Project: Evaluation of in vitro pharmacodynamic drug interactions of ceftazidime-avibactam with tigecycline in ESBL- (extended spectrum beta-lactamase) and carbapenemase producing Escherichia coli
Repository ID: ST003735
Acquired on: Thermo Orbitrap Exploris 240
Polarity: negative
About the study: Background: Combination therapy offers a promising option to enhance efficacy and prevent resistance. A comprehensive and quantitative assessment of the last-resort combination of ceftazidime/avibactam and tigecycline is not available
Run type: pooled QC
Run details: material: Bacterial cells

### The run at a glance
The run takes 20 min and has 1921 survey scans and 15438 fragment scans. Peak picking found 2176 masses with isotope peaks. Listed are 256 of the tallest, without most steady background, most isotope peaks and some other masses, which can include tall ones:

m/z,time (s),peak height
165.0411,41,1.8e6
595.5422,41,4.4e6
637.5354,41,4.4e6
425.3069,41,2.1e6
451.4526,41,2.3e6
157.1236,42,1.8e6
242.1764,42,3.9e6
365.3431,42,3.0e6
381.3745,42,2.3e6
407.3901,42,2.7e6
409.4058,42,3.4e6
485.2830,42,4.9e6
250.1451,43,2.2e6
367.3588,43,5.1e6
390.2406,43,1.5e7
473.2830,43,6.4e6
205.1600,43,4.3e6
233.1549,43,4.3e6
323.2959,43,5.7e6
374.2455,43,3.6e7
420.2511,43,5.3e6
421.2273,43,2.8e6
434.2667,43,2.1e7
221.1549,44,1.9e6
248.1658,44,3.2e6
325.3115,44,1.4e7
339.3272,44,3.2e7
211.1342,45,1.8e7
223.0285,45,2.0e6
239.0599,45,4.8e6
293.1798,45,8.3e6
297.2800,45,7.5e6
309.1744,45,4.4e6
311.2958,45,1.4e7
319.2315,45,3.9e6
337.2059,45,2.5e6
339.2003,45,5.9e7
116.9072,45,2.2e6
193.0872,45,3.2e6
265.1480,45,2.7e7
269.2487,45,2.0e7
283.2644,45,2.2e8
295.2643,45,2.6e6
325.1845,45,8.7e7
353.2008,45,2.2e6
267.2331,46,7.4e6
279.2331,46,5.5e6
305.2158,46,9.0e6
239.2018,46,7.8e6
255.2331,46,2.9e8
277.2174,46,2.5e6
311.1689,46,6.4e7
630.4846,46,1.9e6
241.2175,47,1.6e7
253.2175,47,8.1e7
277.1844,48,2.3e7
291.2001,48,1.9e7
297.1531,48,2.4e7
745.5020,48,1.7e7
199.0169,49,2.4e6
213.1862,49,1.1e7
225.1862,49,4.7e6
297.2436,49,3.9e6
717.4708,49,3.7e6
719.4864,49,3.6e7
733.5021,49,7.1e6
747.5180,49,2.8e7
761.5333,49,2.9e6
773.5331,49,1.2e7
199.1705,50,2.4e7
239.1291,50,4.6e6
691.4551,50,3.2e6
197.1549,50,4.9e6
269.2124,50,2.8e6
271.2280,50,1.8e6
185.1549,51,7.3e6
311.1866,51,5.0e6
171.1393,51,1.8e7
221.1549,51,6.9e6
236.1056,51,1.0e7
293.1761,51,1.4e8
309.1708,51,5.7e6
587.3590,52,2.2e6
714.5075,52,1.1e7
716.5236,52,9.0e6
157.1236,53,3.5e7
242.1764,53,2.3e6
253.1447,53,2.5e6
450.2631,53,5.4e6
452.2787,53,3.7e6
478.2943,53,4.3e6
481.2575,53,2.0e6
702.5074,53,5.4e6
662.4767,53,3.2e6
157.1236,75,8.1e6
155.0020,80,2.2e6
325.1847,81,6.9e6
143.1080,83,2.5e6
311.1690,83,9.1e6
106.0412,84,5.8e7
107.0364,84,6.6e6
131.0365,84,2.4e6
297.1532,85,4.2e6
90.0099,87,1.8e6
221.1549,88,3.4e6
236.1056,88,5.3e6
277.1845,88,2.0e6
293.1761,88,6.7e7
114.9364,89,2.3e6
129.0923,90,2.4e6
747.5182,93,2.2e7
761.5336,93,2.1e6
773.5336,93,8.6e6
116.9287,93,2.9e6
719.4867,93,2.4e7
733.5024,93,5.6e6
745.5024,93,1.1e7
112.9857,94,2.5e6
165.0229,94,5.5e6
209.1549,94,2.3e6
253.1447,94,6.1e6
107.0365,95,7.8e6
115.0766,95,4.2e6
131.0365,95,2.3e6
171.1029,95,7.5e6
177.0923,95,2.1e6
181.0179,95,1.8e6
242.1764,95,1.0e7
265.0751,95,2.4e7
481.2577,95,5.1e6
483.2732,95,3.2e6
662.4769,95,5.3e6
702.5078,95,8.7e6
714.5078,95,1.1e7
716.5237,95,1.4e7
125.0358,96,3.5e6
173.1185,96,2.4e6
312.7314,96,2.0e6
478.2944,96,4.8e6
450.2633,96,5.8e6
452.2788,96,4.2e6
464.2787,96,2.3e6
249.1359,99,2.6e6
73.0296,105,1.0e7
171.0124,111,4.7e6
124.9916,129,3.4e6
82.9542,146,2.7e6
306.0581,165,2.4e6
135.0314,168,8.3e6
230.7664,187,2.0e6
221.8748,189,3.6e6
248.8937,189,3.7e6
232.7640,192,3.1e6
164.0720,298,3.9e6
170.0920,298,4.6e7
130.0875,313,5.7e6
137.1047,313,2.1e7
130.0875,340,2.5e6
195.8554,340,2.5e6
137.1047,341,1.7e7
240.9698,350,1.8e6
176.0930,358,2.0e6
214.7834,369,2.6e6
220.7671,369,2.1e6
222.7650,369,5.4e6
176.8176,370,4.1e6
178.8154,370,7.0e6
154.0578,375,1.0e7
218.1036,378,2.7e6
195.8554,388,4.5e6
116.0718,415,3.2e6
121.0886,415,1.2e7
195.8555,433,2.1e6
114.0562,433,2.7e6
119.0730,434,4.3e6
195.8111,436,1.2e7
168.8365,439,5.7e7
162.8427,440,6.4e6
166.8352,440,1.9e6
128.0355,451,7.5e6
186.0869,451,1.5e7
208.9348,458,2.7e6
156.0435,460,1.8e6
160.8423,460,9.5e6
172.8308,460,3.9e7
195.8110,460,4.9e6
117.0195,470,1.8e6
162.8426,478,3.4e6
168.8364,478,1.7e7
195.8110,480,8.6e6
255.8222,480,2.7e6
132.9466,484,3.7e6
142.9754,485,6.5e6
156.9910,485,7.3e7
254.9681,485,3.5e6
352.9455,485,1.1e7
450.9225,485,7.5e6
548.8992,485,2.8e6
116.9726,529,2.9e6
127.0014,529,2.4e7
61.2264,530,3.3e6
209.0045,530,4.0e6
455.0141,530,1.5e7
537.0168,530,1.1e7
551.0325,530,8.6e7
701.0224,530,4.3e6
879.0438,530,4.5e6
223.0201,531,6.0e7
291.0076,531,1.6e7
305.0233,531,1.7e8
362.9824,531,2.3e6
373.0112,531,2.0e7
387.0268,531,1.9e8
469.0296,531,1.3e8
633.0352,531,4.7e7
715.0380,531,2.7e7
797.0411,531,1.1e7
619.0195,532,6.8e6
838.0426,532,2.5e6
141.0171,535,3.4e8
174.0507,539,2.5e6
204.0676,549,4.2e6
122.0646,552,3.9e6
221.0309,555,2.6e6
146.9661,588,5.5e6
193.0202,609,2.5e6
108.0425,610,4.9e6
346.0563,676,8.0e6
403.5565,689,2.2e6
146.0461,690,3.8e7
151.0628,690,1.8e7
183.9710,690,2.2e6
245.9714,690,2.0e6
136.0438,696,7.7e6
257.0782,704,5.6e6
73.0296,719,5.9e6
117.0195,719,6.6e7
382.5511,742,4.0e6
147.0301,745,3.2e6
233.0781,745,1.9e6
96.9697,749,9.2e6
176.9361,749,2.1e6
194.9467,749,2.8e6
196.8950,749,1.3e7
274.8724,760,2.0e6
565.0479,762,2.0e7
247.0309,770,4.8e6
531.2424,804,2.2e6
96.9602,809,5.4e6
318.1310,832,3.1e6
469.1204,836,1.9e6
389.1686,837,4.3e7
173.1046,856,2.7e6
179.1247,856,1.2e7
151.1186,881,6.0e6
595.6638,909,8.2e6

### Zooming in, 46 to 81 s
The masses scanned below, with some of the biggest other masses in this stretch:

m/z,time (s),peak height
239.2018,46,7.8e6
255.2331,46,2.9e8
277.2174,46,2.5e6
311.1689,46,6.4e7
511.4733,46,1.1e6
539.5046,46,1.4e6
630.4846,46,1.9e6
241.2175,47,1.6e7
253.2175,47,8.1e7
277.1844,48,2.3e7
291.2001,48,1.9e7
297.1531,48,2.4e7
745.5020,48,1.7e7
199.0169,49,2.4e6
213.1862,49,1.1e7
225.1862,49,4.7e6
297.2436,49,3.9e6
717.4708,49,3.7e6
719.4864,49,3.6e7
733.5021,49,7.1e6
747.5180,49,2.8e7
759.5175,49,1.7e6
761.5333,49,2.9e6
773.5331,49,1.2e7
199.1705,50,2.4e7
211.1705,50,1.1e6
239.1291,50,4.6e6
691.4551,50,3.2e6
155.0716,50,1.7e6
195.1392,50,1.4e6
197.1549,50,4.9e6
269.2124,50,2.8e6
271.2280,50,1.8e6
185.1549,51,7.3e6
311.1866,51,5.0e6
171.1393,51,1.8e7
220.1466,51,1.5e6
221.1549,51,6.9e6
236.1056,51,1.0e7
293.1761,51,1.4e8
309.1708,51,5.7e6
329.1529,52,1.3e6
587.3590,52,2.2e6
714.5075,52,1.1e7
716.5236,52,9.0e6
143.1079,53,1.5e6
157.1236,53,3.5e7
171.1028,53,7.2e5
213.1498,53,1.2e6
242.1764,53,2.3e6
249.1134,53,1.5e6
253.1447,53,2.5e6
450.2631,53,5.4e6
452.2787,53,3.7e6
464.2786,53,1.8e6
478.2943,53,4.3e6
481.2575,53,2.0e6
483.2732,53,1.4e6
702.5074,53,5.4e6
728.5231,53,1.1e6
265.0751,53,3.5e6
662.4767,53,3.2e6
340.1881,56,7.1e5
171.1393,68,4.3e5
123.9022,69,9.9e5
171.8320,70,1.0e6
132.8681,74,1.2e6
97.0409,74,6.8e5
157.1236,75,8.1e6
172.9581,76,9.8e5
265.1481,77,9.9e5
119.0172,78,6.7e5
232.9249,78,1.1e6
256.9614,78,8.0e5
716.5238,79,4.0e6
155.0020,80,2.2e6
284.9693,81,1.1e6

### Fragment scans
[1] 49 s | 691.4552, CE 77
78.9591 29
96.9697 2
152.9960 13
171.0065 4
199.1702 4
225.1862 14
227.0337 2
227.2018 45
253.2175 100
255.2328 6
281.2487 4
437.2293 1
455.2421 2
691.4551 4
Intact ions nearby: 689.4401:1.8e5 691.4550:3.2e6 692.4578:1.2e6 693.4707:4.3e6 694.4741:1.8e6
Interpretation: Fragments are those of a phosphatidylglycerol (or its isomer BMP). Mass fits PG 14:0_16:1, C36H69O10P, as [M-H]-.
Peaks: 78.9591 O3P-; 152.9960 C3H6O5P-; 171.0065 C3H8O6P-; 225.1862 C14H25O2-; 227.2018 C14H27O2-; 253.2175 C16H29O2-; 255.2328 C16H31O2-; 281.2487 C18H33O2-; 691.4551 C36H68O10P- (precursor)

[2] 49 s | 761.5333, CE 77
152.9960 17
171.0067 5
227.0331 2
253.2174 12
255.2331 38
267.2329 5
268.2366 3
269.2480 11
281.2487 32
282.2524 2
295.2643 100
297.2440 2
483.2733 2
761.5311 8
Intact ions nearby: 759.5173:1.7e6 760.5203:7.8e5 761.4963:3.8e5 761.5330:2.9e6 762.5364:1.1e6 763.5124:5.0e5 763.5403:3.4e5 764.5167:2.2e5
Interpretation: phosphatidylglycerol (or its isomer BMP); PG 16:0_19:1; C41H79O10P; [M-H]-.
Peaks: 152.9960 C3H6O5P-; 171.0067 C3H8O6P-; 253.2174 C16H29O2-; 255.2331 C16H31O2-; 267.2329 C17H31O2-; 269.2480 C17H33O2-; 281.2487 C18H33O2-; 295.2643 C19H35O2-; 761.5311 C41H78O10P- (precursor)

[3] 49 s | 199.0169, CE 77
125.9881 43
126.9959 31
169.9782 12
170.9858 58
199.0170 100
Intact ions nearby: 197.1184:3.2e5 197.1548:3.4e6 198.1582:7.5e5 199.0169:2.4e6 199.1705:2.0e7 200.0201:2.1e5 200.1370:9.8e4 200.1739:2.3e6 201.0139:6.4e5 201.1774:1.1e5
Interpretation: Ion C9H8ClO3-, likely [M-H]- of C9H9ClO3; structure open. (p = 0.98). Class: Benzene and substituted derivatives.
Peaks: 125.9881 C6H3ClO-•; 126.9959 C6H4ClO-; 169.9782 C7H3ClO3-•; 170.9858 C7H4ClO3-; 199.0170 C9H8ClO3- (precursor)

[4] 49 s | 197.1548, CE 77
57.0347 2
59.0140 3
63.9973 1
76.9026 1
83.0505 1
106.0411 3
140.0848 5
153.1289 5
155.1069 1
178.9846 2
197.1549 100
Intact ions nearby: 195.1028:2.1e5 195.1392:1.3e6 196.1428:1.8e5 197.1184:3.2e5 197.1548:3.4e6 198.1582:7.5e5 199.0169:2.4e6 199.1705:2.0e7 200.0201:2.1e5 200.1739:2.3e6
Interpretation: Ion C12H21O2-, likely [M-H]- of C12H22O2; structure open. (p = 0.97).
Peaks: 57.0347 C3H5O-; 59.0140 C2H3O2-; 83.0505 C5H7O-; 153.1289 C10H17O-; 155.1069 C9H15O2-; 197.1549 C12H21O2- (precursor)

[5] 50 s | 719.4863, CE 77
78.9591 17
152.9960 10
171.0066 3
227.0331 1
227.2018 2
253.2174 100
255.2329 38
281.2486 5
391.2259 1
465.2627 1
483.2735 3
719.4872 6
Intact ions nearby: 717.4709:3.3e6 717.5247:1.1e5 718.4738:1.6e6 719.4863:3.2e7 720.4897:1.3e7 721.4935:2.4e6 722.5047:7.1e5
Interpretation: PG 16:0_16:1, C38H73O10P, [M-H]-; phosphatidylglycerol (or its isomer BMP) by its class-specific fragments.
Peaks: 78.9591 O3P-; 152.9960 C3H6O5P-; 253.2174 C16H29O2-; 255.2329 C16H31O2-; 281.2486 C18H33O2-; 719.4872 C38H72O10P- (precursor)

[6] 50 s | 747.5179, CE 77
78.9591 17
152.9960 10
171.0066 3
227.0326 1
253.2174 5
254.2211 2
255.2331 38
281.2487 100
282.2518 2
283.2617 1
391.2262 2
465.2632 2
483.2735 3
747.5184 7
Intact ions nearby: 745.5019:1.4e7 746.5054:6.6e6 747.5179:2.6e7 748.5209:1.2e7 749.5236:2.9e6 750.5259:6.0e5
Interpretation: The fragments point to phosphatidylglycerol (or its isomer BMP): PG 16:0_18:1, C40H77O10P, [M-H]-.
Peaks: 78.9591 O3P-; 152.9960 C3H6O5P-; 253.2174 C16H29O2-; 255.2331 C16H31O2-; 281.2487 C18H33O2-; 747.5184 C40H76O10P- (precursor)

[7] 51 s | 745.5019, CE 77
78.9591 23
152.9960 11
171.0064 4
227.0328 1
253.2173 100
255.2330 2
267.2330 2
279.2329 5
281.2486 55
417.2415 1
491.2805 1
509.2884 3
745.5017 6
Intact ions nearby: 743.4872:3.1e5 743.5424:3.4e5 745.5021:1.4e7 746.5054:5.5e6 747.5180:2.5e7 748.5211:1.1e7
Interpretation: Level 3: PG 16:1_18:1 | C40H75O10P | [M-H]-.
Peaks: 78.9591 O3P-; 152.9960 C3H6O5P-; 253.2173 C16H29O2-; 279.2329 C18H31O2-; 281.2486 C18H33O2-; 745.5017 C40H74O10P- (precursor)

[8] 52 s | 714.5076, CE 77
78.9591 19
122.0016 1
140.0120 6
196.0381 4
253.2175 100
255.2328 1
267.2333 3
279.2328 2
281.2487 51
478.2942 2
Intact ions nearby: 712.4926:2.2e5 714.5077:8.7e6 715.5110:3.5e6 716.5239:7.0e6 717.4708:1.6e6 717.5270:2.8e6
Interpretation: Fragments are those of a phosphatidylethanolamine. Mass fits PE 16:1_18:1, C39H74NO8P, as [M-H]-.
Peaks: 78.9591 O3P-; 140.0120 C2H7NO4P-; 253.2175 C16H29O2-; 281.2487 C18H33O2-

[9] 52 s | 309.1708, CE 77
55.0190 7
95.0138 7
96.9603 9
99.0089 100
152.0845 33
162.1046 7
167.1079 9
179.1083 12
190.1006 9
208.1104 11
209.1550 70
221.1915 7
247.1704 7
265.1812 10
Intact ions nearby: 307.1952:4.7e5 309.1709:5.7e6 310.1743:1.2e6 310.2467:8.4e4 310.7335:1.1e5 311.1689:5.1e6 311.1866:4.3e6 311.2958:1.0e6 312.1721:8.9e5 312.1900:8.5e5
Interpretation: The ion is C17H25O5-. (p = 1.00).
Peaks: 55.0190 C3H3O-; 95.0138 C5H3O2-; 99.0089 C4H3O3-; 152.0845 C9H12O2-•; 167.1079 C10H15O2-; 179.1083 C11H15O2-; 208.1104 C12H16O3-•; 209.1550 C13H21O2-; 221.1915 C15H25O-; 247.1704 C16H23O2-; 265.1812 C16H25O3-

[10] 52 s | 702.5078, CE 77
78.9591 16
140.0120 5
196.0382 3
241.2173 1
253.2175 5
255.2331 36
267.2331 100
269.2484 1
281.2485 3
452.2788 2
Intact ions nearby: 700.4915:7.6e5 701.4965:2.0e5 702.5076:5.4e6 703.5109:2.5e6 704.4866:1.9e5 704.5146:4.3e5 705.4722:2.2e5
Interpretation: Level 3: PE 16:0_17:1 | C38H74NO8P | [M-H]-.
Peaks: 78.9591 O3P-; 140.0120 C2H7NO4P-; 253.2175 C16H29O2-; 255.2331 C16H31O2-; 267.2331 C17H31O2-

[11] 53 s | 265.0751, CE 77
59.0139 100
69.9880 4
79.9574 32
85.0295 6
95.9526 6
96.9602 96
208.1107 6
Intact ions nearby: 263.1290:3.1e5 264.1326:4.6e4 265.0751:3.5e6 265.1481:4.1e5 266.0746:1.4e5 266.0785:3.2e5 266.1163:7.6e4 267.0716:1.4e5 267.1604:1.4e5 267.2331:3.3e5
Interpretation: Tentative composition C10H17O6S-. (p = 0.72).
Peaks: 59.0139 C2H3O2-; 85.0295 C4H5O2-; 96.9602 HO4S-

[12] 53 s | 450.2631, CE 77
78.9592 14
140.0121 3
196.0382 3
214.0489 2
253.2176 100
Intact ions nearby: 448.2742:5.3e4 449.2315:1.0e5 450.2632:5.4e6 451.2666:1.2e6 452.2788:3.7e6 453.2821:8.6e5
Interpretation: Fragments are those of a lysophosphatidylethanolamine. Mass fits LPE 16:1, C21H42NO7P, as [M-H]-. Double-bond position and branching are not determined.
Peaks: 78.9592 O3P-; 253.2176 C16H29O2-

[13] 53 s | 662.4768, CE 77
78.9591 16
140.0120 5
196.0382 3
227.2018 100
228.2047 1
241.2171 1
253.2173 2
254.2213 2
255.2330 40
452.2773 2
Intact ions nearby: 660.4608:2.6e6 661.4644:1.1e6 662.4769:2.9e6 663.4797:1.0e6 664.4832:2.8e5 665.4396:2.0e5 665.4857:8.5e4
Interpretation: The fragments point to phosphatidylethanolamine: PE 14:0_16:0, C35H70NO8P, [M-H]-.
Peaks: 78.9591 O3P-; 140.0120 C2H7NO4P-; 227.2018 C14H27O2-; 255.2330 C16H31O2-

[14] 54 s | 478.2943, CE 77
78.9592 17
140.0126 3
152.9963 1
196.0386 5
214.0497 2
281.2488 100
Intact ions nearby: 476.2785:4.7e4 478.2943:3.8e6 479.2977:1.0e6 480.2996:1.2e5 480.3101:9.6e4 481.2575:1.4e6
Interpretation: [M-H]- of LPE 18:1, C23H46NO7P (rule-based lipid annotation).
Peaks: 78.9592 O3P-; 196.0386 C5H11NO5P-; 281.2488 C18H33O2-

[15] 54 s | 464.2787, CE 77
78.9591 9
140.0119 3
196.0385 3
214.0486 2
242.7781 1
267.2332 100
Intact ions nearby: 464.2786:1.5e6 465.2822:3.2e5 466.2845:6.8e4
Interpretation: lysophosphatidylethanolamine; LPE 17:1; C22H44NO7P; [M-H]-.
Peaks: 78.9591 O3P-; 267.2332 C17H31O2-

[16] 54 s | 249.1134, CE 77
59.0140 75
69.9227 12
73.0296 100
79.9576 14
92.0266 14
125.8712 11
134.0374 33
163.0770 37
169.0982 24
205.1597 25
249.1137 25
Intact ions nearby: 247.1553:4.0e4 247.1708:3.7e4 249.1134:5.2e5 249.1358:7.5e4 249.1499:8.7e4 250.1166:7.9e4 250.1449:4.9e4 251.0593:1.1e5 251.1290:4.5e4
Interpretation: Ion C14H17O4-, likely [M-H]- of C14H18O4; structure open. (p = 0.97).
Peaks: 59.0140 C2H3O2-; 73.0296 C3H5O2-; 92.0266 C6H4O-•; 134.0374 C8H6O2-•; 163.0770 C10H11O2-; 249.1137 C14H17O4- (precursor)
Structure candidates for C14H18O4 [M-H]-, most likely first: 0.13 CCOc1ccc(C(=O)CCC(C)C(=O)O)cc1 (in silico); 0.87 none of these

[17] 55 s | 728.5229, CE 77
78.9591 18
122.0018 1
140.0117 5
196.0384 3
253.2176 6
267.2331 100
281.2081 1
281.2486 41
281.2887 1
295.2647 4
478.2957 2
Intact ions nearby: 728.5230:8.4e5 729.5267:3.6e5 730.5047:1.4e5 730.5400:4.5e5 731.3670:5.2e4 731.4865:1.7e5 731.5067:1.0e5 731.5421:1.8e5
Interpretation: Fragments are those of a phosphatidylethanolamine. Mass fits PE 17:1_18:1, C40H76NO8P, as [M-H]-. Chain lengths come from the fragments; sn-positions and double-bond positions are open.
Peaks: 78.9591 O3P-; 140.0117 C2H7NO4P-; 253.2176 C16H29O2-; 267.2331 C17H31O2-; 281.2486 C18H33O2-; 295.2647 C19H35O2-

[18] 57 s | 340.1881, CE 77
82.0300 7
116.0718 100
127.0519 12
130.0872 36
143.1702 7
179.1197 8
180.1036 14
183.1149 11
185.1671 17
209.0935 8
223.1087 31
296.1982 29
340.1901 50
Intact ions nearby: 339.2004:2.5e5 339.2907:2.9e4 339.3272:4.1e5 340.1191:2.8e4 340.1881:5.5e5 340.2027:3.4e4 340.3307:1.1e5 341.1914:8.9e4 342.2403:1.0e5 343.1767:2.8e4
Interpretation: The ion is C16H26N3O5-. (p = 0.99).
Peaks: 82.0300 C4H4NO-; 116.0718 C5H10NO2-; 127.0519 C5H7N2O2-; 130.0872 C6H12NO2-; 179.1197 C10H15N2O-; 180.1036 C10H14NO2-; 183.1149 C9H15N2O2-; 209.0935 C10H13N2O3-; 223.1087 C11H15N2O3-; 296.1982 C15H26N3O3-; 340.1901 C16H26N3O5- (precursor)

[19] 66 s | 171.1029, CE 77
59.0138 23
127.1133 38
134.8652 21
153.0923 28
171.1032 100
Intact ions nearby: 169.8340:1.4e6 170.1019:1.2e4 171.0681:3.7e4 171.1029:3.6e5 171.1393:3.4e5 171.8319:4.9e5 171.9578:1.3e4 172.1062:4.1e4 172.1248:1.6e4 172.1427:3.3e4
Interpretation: The ion is C9H15O3-. (p = 0.99).
Peaks: 59.0138 C2H3O2-; 127.1133 C8H15O-; 153.0923 C9H13O2-; 171.1032 C9H15O3- (precursor)

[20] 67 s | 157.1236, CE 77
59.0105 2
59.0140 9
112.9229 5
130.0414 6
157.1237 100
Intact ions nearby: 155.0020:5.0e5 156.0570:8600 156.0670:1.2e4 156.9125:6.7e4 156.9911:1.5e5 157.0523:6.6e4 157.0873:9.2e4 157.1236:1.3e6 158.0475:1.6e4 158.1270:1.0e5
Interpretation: Ion C9H17O2-, likely [M-H]- of C9H18O2; structure open.

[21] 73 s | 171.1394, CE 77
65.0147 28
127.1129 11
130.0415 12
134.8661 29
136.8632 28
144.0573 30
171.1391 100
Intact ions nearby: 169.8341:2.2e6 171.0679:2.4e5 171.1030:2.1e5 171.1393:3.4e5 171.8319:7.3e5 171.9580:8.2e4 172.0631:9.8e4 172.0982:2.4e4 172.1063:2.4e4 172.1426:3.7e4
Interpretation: The ion is C10H19O2-. A better scan would help confirm this. The spectrum may be mixed.

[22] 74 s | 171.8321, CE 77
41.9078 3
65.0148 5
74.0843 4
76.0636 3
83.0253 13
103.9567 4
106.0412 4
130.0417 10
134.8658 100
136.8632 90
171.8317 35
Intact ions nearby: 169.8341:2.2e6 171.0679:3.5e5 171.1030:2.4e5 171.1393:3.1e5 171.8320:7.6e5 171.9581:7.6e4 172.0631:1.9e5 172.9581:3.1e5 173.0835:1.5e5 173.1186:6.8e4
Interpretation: Likely inorganic or metal-containing ion. A better scan would help confirm this. (p = 0.78)

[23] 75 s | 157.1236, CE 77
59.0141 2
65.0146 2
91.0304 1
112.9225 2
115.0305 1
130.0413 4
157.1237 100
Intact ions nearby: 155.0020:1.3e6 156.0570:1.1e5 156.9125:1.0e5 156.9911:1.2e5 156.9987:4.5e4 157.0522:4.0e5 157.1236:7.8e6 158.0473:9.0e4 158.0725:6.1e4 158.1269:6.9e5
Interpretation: Ion C9H17O2-, likely [M-H]- of C9H18O2; structure open.

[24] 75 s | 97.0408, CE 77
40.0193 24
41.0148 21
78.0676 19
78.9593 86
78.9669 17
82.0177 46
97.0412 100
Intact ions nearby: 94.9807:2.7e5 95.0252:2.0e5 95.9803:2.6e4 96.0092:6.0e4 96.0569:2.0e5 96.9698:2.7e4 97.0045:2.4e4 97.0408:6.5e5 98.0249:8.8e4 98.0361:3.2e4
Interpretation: Ion C4H5N2O-, likely [M-H]- of C4H6N2O; structure open.

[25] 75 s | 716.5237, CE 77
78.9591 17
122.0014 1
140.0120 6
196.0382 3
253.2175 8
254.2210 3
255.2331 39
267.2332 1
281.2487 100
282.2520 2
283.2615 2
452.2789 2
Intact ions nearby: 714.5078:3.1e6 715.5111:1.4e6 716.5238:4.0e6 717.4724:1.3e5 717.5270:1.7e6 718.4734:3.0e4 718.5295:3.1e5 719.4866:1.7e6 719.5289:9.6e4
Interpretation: [M-H]- of PE 16:0_18:1, C39H76NO8P (rule-based lipid annotation). Chain lengths come from the fragments; sn-positions and double-bond positions are open.
Peaks: 78.9591 O3P-; 140.0120 C2H7NO4P-; 253.2175 C16H29O2-; 255.2331 C16H31O2-; 281.2487 C18H33O2-

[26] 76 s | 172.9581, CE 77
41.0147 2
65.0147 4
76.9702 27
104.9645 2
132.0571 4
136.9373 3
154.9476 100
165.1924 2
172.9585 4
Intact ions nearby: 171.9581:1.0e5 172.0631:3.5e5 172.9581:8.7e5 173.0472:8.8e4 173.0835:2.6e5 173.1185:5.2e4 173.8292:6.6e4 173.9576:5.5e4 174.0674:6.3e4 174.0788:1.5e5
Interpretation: Tentative composition C2H5O5S2-. A better scan would help confirm this. (p = 0.75).
Peaks: 76.9702 CHO2S-; 154.9476 C2H3O4S2-; 172.9585 C2H5O5S2- (precursor)

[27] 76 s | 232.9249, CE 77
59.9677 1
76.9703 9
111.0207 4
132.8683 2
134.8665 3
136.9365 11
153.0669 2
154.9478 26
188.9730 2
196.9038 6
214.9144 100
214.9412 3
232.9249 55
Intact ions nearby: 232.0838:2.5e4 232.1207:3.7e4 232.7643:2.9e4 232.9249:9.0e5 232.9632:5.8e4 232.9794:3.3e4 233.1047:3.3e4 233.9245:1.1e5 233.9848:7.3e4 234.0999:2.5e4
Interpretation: Likely inorganic or metal-containing ion. (p = 0.80)

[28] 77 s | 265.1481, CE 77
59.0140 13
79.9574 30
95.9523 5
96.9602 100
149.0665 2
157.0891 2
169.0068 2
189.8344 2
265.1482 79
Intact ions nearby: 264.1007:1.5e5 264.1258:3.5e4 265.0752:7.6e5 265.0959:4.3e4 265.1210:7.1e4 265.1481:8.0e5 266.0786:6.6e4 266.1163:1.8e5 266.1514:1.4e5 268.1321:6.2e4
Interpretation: Dodecyl sulfate, CCCCCCCCCCCCOS(=O)(=O)O or a close isomer (C12H26O4S, [M-H]-). (p = 0.91). Class: Organic sulfuric acids and derivatives.
Peaks: 59.0140 C2H3O2-; 96.9602 HO4S-; 265.1482 C12H25O4S- (precursor)

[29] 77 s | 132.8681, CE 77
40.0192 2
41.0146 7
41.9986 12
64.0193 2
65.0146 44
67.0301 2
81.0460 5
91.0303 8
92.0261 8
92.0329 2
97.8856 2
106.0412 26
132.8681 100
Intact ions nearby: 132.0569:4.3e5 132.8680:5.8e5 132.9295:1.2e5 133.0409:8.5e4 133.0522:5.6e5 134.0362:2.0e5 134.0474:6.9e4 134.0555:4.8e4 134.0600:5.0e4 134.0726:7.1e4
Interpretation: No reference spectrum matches. No confident formula. The spectrum may be mixed.

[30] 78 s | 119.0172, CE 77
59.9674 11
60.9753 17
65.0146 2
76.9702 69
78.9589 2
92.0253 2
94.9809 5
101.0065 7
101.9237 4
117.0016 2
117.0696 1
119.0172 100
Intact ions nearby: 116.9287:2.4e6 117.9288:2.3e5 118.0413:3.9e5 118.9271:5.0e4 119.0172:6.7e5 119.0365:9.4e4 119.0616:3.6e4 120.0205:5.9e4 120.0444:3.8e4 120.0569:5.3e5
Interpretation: Tentative composition C4H7O2S-. (p = 0.51). Class: Sulfonyls.
Peaks: 60.9753 CHOS-; 76.9702 CHO2S-; 101.0065 C4H5OS-; 119.0172 C4H7O2S- (precursor)

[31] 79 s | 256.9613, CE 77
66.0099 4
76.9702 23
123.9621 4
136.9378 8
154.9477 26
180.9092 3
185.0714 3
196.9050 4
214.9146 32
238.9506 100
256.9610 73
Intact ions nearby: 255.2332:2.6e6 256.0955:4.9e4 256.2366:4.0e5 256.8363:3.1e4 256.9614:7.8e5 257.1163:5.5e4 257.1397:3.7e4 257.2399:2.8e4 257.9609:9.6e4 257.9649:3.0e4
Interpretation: Likely inorganic or metal-containing ion. (p = 0.80)

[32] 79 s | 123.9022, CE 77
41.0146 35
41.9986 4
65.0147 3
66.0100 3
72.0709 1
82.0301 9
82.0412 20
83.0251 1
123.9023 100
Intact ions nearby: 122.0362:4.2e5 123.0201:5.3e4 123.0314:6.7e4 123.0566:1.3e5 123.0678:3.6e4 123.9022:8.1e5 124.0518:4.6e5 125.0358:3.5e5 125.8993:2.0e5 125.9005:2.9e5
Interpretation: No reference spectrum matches. No confident formula.

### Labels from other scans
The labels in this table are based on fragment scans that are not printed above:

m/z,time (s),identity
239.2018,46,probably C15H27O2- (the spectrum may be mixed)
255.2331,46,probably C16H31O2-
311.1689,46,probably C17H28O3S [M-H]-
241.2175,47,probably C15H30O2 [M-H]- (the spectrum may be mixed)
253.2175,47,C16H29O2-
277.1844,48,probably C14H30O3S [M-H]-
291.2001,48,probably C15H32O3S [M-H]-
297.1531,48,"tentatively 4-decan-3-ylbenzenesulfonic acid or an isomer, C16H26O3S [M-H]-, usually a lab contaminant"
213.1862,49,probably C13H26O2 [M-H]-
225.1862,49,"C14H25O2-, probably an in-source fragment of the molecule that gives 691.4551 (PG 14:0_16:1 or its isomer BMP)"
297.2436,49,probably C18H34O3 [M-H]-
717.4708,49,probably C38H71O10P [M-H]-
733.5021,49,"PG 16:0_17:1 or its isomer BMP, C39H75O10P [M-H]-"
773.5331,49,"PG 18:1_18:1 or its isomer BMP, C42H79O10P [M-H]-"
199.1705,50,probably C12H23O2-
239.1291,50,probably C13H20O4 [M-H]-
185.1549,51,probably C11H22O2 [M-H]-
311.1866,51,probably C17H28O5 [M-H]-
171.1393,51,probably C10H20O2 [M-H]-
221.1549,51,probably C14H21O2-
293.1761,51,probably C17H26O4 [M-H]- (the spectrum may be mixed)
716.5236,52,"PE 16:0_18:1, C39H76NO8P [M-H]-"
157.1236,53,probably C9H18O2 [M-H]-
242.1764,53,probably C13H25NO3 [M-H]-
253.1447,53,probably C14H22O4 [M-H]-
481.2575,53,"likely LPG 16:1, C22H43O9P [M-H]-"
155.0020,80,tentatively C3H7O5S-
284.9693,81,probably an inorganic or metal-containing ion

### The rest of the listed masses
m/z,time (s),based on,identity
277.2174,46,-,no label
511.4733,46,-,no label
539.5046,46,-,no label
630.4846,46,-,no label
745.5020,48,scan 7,"PG 16:1_18:1 or its isomer BMP, C40H75O10P [M-H]-"
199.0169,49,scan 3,probably C9H9ClO3 [M-H]-
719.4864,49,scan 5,"PG 16:0_16:1 or its isomer BMP, C38H73O10P [M-H]-"
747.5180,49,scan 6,"PG 16:0_18:1 or its isomer BMP, C40H77O10P [M-H]-"
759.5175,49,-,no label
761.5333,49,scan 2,"PG 16:0_19:1 or its isomer BMP, C41H79O10P [M-H]-"
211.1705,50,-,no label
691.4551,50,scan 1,"PG 14:0_16:1 or its isomer BMP, C36H69O10P [M-H]-"
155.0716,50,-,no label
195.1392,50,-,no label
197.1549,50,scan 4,probably C12H22O2 [M-H]-
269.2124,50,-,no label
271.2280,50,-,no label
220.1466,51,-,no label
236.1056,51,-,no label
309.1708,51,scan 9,C17H25O5-
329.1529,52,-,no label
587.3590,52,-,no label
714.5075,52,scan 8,"PE 16:1_18:1, C39H74NO8P [M-H]-"
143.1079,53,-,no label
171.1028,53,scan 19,C9H15O3-
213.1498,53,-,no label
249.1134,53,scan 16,probably C14H18O4 [M-H]-
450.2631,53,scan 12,"LPE 16:1, C21H42NO7P [M-H]-"
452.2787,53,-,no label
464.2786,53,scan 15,"LPE 17:1, C22H44NO7P [M-H]-"
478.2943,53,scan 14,"LPE 18:1, C23H46NO7P [M-H]-"
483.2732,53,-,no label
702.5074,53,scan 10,"PE 16:0_17:1, C38H74NO8P [M-H]-"
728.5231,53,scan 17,"PE 17:1_18:1, C40H76NO8P [M-H]-"
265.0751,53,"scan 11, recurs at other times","tentatively C10H17O6S- (perhaps background, or a peak's tail)"
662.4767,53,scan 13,"PE 14:0_16:0, C35H70NO8P [M-H]-"
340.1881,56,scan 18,C16H26N3O5-
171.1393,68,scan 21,probably C10H19O2- (the spectrum may be mixed)
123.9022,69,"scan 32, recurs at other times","no label (perhaps background, or a peak's tail)"
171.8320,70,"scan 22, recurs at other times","probably an inorganic or metal-containing ion (perhaps background, or a peak's tail)"
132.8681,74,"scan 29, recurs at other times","no label (perhaps background, or a peak's tail)"
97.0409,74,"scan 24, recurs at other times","probably C4H6N2O [M-H]- (perhaps background, or a peak's tail)"
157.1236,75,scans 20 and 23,probably C9H18O2 [M-H]-
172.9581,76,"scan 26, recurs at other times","tentatively C2H5O5S2- (perhaps background, or a peak's tail)"
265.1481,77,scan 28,"Dodecyl sulfate or an isomer, C12H26O4S [M-H]-, usually a lab contaminant"
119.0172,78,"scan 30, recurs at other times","tentatively C4H7O2S- (perhaps background, or a peak's tail)"
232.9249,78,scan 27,probably an inorganic or metal-containing ion
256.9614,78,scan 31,probably an inorganic or metal-containing ion
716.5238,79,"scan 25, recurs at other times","PE 16:0_18:1, C39H76NO8P [M-H]- (perhaps background, or a peak's tail)"

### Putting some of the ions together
- At 50 s, 2 masses probably come from one molecule, PG 14:0_16:1 or its isomer BMP (C36H69O10P): 691.4551 [M-H]- and 225.1862 fragment.